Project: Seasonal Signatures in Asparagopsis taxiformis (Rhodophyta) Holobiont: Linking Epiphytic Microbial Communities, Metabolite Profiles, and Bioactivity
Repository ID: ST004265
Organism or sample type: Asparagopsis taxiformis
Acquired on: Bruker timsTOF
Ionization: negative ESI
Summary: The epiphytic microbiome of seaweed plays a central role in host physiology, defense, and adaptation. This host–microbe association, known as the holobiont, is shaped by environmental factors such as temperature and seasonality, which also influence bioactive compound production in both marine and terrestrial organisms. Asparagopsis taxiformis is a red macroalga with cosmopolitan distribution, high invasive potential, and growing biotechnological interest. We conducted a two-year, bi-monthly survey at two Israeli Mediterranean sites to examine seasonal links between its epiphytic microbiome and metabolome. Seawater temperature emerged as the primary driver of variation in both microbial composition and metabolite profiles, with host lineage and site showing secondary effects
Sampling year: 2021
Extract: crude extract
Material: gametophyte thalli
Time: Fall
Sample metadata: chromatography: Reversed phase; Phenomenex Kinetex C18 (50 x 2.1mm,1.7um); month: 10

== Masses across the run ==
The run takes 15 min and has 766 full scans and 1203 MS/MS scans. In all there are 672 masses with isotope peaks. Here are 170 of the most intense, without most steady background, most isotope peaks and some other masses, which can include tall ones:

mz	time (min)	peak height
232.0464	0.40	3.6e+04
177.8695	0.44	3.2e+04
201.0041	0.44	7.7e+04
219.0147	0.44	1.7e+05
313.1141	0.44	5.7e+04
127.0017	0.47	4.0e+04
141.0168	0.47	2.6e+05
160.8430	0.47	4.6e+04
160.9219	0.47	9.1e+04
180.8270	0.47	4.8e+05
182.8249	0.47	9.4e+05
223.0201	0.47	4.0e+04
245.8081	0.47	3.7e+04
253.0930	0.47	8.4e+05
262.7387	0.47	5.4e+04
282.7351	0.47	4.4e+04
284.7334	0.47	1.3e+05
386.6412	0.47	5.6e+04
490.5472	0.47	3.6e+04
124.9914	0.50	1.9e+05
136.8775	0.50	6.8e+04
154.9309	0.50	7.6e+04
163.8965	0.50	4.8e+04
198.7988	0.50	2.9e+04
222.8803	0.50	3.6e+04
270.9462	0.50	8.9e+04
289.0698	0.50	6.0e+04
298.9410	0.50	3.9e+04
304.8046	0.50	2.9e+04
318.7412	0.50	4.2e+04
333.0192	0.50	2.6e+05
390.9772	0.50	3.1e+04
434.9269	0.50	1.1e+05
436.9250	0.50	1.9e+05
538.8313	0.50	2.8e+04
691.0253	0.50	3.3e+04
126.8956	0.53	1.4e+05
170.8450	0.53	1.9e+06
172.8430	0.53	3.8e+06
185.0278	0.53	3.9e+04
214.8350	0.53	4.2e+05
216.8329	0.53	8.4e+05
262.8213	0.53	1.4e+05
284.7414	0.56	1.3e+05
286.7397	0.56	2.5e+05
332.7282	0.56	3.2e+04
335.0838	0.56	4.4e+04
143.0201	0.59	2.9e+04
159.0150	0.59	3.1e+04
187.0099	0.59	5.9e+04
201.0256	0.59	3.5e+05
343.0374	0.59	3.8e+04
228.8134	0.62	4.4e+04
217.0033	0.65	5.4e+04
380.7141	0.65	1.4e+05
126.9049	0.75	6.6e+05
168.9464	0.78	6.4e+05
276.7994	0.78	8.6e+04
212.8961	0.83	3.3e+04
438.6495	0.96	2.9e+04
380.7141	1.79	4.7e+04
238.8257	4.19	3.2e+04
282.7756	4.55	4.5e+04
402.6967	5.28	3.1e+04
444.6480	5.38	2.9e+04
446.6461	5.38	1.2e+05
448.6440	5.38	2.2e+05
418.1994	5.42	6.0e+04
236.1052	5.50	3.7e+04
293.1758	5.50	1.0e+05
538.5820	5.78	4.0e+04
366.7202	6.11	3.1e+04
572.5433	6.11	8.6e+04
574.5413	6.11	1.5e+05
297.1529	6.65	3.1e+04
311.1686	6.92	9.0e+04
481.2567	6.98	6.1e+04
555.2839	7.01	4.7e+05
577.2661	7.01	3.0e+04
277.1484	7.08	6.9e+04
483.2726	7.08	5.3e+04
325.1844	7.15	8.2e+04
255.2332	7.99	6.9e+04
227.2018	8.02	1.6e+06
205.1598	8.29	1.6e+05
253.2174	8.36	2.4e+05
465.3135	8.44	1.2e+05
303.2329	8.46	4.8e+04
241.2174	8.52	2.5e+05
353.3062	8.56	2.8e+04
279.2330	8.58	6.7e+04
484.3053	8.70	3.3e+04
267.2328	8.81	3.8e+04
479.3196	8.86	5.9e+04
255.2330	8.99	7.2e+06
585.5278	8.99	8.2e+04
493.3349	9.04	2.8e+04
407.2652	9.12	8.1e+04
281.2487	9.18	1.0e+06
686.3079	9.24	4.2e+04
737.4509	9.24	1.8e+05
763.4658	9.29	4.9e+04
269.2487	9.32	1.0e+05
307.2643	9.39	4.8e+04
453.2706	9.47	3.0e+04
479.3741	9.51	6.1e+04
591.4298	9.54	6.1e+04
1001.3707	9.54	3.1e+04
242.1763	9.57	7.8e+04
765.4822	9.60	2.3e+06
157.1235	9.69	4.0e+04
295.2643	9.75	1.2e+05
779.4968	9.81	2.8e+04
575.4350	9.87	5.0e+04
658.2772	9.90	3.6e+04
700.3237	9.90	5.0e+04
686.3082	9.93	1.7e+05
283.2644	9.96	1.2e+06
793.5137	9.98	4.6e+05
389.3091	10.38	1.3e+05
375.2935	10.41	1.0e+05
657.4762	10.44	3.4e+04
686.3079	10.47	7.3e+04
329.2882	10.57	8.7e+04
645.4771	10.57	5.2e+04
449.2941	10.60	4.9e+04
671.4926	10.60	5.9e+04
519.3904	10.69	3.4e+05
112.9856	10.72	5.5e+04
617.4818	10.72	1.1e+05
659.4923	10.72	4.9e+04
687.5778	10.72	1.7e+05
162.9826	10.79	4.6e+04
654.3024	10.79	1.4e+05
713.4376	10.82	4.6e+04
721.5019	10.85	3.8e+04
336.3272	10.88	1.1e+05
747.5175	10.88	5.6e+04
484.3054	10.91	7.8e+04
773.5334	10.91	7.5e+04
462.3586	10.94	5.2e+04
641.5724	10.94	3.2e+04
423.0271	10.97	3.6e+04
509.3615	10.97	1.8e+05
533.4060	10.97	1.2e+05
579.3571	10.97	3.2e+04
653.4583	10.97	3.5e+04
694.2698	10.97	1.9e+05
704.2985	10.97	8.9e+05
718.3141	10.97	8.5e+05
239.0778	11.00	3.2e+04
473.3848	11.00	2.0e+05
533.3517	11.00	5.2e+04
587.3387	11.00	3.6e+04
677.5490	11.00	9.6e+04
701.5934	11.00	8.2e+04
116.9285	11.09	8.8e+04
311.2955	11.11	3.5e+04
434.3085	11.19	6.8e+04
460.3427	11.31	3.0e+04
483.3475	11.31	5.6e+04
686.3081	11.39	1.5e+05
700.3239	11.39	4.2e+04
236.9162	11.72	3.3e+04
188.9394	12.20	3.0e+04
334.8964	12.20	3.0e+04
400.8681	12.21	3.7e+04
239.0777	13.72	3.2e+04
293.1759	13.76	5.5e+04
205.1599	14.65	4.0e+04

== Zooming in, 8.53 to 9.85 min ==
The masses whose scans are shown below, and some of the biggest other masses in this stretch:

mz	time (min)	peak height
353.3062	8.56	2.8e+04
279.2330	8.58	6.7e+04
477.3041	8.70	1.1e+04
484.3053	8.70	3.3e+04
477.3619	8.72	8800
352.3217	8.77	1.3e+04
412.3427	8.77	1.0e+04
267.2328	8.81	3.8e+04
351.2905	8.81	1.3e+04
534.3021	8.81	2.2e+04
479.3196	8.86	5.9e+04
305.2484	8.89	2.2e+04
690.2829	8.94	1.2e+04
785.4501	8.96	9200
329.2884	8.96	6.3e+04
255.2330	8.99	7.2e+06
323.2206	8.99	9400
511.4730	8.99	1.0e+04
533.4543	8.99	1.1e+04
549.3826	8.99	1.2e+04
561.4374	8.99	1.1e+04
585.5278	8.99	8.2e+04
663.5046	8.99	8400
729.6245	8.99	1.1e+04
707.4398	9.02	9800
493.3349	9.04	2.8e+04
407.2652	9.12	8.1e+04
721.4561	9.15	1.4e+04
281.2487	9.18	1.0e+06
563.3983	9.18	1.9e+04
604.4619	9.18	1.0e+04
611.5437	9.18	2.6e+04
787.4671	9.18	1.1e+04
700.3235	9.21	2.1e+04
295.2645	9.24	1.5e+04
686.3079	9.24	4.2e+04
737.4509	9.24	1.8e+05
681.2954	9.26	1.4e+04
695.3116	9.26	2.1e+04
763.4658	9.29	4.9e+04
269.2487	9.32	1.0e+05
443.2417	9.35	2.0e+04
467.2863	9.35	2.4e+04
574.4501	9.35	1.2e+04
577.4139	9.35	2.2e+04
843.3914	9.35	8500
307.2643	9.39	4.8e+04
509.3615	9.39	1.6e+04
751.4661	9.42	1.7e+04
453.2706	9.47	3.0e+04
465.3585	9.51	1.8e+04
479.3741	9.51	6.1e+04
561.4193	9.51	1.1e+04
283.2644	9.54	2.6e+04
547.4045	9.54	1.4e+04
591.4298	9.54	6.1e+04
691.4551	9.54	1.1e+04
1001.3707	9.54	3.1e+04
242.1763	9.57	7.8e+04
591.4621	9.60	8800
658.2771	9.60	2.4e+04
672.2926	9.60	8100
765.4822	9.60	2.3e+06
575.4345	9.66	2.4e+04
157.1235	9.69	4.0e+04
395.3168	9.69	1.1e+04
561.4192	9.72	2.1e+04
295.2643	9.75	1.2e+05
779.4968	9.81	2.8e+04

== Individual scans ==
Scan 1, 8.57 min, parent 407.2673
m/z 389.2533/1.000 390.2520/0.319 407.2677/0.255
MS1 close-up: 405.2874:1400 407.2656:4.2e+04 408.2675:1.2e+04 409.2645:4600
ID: Ion formula probably C20H39O8-. This scan alone may not settle the call.
Peak formulas, by exact mass:
- 389.2533 = C20H37O7- loss of H2O
- 407.2677 = C20H39O8- (precursor)

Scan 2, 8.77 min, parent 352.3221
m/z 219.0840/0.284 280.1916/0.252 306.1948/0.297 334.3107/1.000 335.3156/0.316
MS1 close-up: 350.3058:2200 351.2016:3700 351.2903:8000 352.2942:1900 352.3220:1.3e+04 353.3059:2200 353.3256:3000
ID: Ion formula probably C22H42NO2-.

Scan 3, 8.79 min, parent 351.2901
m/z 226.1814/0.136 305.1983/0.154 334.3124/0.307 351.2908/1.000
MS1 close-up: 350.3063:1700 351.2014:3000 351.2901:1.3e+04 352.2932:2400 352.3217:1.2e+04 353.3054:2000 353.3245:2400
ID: Ion formula probably C22H39O3-. This scan alone may not settle the call.

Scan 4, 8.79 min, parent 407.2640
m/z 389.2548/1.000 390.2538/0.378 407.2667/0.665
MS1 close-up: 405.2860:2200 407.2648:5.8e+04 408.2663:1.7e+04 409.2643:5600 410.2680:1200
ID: Ion formula probably C20H39O8-. This scan alone may not settle the call.
Peak formulas, by exact mass:
- 389.2548 = C20H37O7- loss of H2O
- 407.2667 = C20H39O8- (precursor)

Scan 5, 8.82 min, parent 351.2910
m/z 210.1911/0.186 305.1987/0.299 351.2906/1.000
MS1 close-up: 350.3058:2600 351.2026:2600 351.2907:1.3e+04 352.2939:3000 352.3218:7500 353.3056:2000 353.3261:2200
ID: Composition C22H39O3-; not identified further. This scan alone may not settle the call.

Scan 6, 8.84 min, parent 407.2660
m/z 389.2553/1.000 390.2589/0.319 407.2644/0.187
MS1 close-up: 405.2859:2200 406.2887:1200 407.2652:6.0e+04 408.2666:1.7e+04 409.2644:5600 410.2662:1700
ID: Ion formula probably C20H39O8-. This scan alone may not settle the call.
Peak formulas, by exact mass:
- 389.2553 = C20H37O7- loss of H2O
- 407.2644 = C20H39O8- (precursor)

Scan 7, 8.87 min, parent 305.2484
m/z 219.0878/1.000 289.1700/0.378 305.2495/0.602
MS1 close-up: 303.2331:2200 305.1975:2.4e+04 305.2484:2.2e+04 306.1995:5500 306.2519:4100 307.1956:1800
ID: Ion formula probably C20H33O2-. This scan alone may not settle the call. Much of the strong signal is not assigned to this ion. The spectrum may be mixed.

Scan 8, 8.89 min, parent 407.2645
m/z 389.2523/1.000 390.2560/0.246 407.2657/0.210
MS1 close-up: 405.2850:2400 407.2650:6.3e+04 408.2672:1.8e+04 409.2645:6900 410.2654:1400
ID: Ion formula probably C20H39O8-. This scan alone may not settle the call.

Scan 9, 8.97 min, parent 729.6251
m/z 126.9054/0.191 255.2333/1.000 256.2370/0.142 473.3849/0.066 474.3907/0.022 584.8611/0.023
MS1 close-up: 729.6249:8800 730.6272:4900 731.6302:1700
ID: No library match. Tentative formulas, best first: C43H85O8-, score 0.61. Assuming C43H85O8-: peaks explained: 473.3849 C27H53O6-, 255.2333 C16H31O2-.

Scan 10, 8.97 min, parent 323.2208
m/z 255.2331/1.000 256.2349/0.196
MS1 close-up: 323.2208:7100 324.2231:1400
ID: Likely formula C16H32O2 ([M-H+HCOONa]-, ion C17H32NaO4-). This ion alone may not settle the call.
Peak formulas, by exact mass:
- 255.2331 = C16H31O2- loss of CHNaO2

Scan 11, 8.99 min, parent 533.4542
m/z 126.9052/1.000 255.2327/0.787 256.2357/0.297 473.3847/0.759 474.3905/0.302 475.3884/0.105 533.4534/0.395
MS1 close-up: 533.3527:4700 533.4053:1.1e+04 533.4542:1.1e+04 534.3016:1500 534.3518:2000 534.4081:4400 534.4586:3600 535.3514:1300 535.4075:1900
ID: Comes out with scan 10, and the two masses fit one molecule, C16H32O2, as [M-H+HCOONa]- there and [2M+Na-2H]- here. So this ion is probably C32H62NaO4-.

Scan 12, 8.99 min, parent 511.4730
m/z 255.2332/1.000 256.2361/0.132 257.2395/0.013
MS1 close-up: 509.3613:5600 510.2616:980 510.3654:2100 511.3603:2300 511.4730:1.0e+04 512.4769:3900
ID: Comes out with scan 10, and the two masses fit one molecule, C16H32O2, as [M-H+HCOONa]- there and [2M-H]- here. That would make the ion C32H63O4-.
Peak formulas, by exact mass:
- 255.2332 = C16H31O2-

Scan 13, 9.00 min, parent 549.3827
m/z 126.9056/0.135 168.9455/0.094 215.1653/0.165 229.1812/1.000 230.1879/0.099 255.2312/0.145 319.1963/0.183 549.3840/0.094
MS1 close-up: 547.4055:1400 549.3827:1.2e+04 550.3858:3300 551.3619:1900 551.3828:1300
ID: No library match. Tentative formulas, best first: C29H57O7S-, score 0.10.

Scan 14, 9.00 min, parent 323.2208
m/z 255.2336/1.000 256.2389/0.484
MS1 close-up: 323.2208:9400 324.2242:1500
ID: Composition C17H32NaO4-; not identified further. This ion alone may not settle the call.
Peak formulas, by exact mass:
- 255.2336 = C16H31O2- loss of CHNaO2

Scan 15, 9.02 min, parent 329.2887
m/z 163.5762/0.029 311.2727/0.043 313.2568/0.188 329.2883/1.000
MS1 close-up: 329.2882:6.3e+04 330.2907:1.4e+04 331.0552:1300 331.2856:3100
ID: Ion formula probably C20H41OS-. This scan alone may not settle the call.
Peak formulas, by exact mass:
- 313.2568 = C19H37OS- loss of CH4
- 329.2883 = C20H41OS- (precursor)

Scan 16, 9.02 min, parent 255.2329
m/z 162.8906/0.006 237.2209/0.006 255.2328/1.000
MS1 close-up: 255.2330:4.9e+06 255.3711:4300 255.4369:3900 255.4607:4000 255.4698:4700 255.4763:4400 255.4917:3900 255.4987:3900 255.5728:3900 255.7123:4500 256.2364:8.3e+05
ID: Appears at about the same time as scan 10, and the two masses fit one molecule, C16H32O2, as [M-H+HCOONa]- there and [M-H]- here. The ion is then C16H31O2-.

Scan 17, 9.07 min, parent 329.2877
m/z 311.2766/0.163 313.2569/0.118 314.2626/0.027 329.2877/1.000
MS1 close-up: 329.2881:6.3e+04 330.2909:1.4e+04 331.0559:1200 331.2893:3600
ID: Ion formula probably C20H41OS-. This scan alone may not settle the call.

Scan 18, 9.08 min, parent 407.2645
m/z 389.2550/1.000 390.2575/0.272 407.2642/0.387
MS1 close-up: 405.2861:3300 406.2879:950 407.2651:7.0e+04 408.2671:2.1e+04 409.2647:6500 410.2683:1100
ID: Composition C20H39O8-; not identified further. This scan alone may not settle the call.
Peak formulas, by exact mass:
- 389.2550 = C20H37O7- loss of H2O
- 407.2642 = C20H39O8- (precursor)

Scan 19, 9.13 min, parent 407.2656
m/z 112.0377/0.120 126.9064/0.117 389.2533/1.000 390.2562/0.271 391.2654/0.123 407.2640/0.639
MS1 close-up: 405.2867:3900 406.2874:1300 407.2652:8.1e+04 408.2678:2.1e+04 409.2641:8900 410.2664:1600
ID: Composition C20H39O8-; not identified further. This scan alone may not settle the call.
Peak formulas, by exact mass:
- 389.2533 = C20H37O7- loss of H2O
- 407.2640 = C20H39O8- (precursor)

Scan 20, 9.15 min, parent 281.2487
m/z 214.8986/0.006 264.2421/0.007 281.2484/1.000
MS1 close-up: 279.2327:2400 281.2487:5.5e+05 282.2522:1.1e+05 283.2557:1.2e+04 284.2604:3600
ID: Composition C18H33O2-; not identified further. This scan alone may not settle the call.

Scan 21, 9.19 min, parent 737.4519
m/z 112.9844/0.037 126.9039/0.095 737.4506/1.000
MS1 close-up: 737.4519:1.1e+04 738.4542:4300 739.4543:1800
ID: Ion formula probably C37H69O12S-. This scan alone may not settle the call.

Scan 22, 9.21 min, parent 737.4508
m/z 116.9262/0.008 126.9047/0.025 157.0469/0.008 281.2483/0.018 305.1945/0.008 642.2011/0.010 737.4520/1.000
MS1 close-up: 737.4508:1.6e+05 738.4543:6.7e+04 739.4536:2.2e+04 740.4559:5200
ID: Ion formula probably C37H69O12S-. This scan alone may not settle the call.

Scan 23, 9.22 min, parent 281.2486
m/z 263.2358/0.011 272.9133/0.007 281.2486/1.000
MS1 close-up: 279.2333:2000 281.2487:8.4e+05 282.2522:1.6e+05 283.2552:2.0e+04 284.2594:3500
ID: Composition C18H33O2-; not identified further. This scan alone may not settle the call.

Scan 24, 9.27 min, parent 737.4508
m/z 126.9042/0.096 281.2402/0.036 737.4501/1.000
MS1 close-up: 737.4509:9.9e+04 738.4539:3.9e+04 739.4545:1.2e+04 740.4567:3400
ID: Composition C37H69O12S-; not identified further. This scan alone may not settle the call.

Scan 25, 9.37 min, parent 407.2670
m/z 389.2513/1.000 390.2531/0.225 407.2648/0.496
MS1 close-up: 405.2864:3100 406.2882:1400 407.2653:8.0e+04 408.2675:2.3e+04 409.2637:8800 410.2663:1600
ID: Ion formula probably C20H39O8-. This scan alone may not settle the call.

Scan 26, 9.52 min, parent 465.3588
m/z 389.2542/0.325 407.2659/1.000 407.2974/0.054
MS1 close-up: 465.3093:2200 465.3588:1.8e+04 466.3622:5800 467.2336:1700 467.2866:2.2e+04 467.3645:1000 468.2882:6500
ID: Ion formula probably C28H49O5-. This ion alone may not settle the call. Much of the strong signal is not assigned to this ion.

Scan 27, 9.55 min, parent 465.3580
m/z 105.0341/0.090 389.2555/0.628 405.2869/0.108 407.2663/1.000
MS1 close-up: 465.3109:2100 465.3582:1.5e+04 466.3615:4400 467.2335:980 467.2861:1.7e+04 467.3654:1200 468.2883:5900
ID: Ion formula probably C28H49O5-. This ion alone may not settle the call. Much of the strong signal is not assigned to this ion.

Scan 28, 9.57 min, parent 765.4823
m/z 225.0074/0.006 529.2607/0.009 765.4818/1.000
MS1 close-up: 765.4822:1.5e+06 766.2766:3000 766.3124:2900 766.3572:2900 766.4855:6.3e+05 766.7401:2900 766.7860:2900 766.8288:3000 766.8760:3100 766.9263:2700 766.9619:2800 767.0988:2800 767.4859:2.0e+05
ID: Composition C39H73O12S-; not identified further. This scan alone may not settle the call.

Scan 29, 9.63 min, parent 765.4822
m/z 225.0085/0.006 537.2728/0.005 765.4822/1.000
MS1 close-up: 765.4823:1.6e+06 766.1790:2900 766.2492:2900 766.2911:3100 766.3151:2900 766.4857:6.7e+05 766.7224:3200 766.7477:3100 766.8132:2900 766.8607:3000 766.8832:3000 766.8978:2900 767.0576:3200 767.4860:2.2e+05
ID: Likely the lipid SQDG 30:0 (C39H74O12S, [M-H]-).
Peak formulas, by exact mass:
- 225.0085 = C6H9O7S-
- 537.2728 = C25H45O10S-
- 765.4822 = C39H73O12S- (precursor)

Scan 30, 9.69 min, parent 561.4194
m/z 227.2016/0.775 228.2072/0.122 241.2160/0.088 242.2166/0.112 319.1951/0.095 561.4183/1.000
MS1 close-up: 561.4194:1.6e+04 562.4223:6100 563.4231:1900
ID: Ion formula probably C31H61O6S-.
Peak formulas, by exact mass:
- 227.2016 = C14H27O2-
- 319.1951 = C16H31O4S-
- 561.4183 = C31H61O6S- (precursor)

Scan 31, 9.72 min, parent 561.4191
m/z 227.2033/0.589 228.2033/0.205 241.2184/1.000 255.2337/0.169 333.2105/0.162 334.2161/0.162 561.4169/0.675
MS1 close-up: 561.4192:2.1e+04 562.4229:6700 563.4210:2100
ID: Ion formula probably C31H61O6S-.
Peak formulas, by exact mass:
- 241.2184 = C15H29O2-
- 255.2337 = C16H31O2-
- 333.2105 = C17H33O4S-
- 561.4169 = C31H61O6S- (precursor)

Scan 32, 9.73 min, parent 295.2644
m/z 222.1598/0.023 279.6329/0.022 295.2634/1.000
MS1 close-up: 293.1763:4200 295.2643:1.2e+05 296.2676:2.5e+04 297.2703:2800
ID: Ion formula probably C19H35O2-. This scan alone may not settle the call.

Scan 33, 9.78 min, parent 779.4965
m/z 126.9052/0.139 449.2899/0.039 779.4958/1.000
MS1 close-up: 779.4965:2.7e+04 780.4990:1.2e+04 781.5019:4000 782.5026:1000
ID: Ion formula probably C40H75O12S-. This scan alone may not settle the call.

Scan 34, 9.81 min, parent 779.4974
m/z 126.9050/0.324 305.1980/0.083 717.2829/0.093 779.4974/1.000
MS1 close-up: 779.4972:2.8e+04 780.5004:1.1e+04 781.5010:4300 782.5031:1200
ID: Ion formula probably C40H75O12S-. This scan alone may not settle the call.

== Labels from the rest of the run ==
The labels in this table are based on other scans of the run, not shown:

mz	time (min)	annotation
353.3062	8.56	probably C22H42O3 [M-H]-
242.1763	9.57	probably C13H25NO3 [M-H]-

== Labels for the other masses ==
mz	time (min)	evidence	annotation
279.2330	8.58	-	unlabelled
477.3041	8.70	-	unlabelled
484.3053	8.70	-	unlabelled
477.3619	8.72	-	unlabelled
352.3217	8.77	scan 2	tentatively C22H42NO2-
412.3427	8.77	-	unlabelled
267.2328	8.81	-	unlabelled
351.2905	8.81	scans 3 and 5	tentatively C22H39O3-
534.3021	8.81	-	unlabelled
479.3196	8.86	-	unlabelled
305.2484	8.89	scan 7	tentatively C20H33O2- (the spectrum may be mixed)
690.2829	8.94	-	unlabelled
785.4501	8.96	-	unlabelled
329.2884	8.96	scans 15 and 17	tentatively C20H41OS-
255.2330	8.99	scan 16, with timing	probably [M-H]- of the molecule that gives 323.2206 (C16H32O2)
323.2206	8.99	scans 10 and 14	probably C16H32O2 [M-H+HCOONa]-
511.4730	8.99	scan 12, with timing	probably [2M-H]- of the molecule that gives 323.2206 (C16H32O2)
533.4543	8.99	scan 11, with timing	probably [2M+Na-2H]- of the molecule that gives 323.2206 (C16H32O2)
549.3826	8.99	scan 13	unlabelled
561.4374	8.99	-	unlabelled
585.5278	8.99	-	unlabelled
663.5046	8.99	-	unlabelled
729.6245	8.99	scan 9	unlabelled
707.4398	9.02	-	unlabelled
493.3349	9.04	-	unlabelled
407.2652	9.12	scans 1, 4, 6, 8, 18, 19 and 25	tentatively C20H39O8-
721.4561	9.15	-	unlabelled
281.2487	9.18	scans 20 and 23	probably C18H33O2-
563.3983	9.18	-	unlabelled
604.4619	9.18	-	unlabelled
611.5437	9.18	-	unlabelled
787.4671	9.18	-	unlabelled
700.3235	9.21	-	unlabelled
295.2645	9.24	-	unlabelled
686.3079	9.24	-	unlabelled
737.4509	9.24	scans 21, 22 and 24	tentatively C37H69O12S-
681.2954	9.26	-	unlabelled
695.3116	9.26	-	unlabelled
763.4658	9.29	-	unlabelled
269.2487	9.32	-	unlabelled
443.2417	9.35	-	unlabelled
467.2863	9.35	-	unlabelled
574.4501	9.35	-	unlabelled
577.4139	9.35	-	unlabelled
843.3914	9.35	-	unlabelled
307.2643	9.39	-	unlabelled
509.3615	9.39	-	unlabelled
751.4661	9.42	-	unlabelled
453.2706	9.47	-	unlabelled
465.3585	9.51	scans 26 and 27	tentatively C28H49O5- (the spectrum may be mixed)
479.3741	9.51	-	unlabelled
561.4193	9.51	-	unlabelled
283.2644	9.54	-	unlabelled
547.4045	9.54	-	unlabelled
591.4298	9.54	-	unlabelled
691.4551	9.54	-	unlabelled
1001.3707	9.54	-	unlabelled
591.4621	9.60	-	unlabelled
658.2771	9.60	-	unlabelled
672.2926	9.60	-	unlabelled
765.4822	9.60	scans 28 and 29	likely SQDG 30:0, C39H74O12S [M-H]-
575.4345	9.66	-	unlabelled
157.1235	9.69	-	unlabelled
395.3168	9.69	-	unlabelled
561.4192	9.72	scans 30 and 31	tentatively C31H61O6S-
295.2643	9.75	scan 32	tentatively C19H35O2-
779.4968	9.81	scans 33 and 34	tentatively C40H75O12S-

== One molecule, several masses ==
- At 8.99 min, 4 masses probably come from one molecule, C16H32O2: 323.2206 [M-H+HCOONa]-, 255.2330 [M-H]-, 511.4730 [2M-H]- and 533.4543 [2M+Na-2H]-.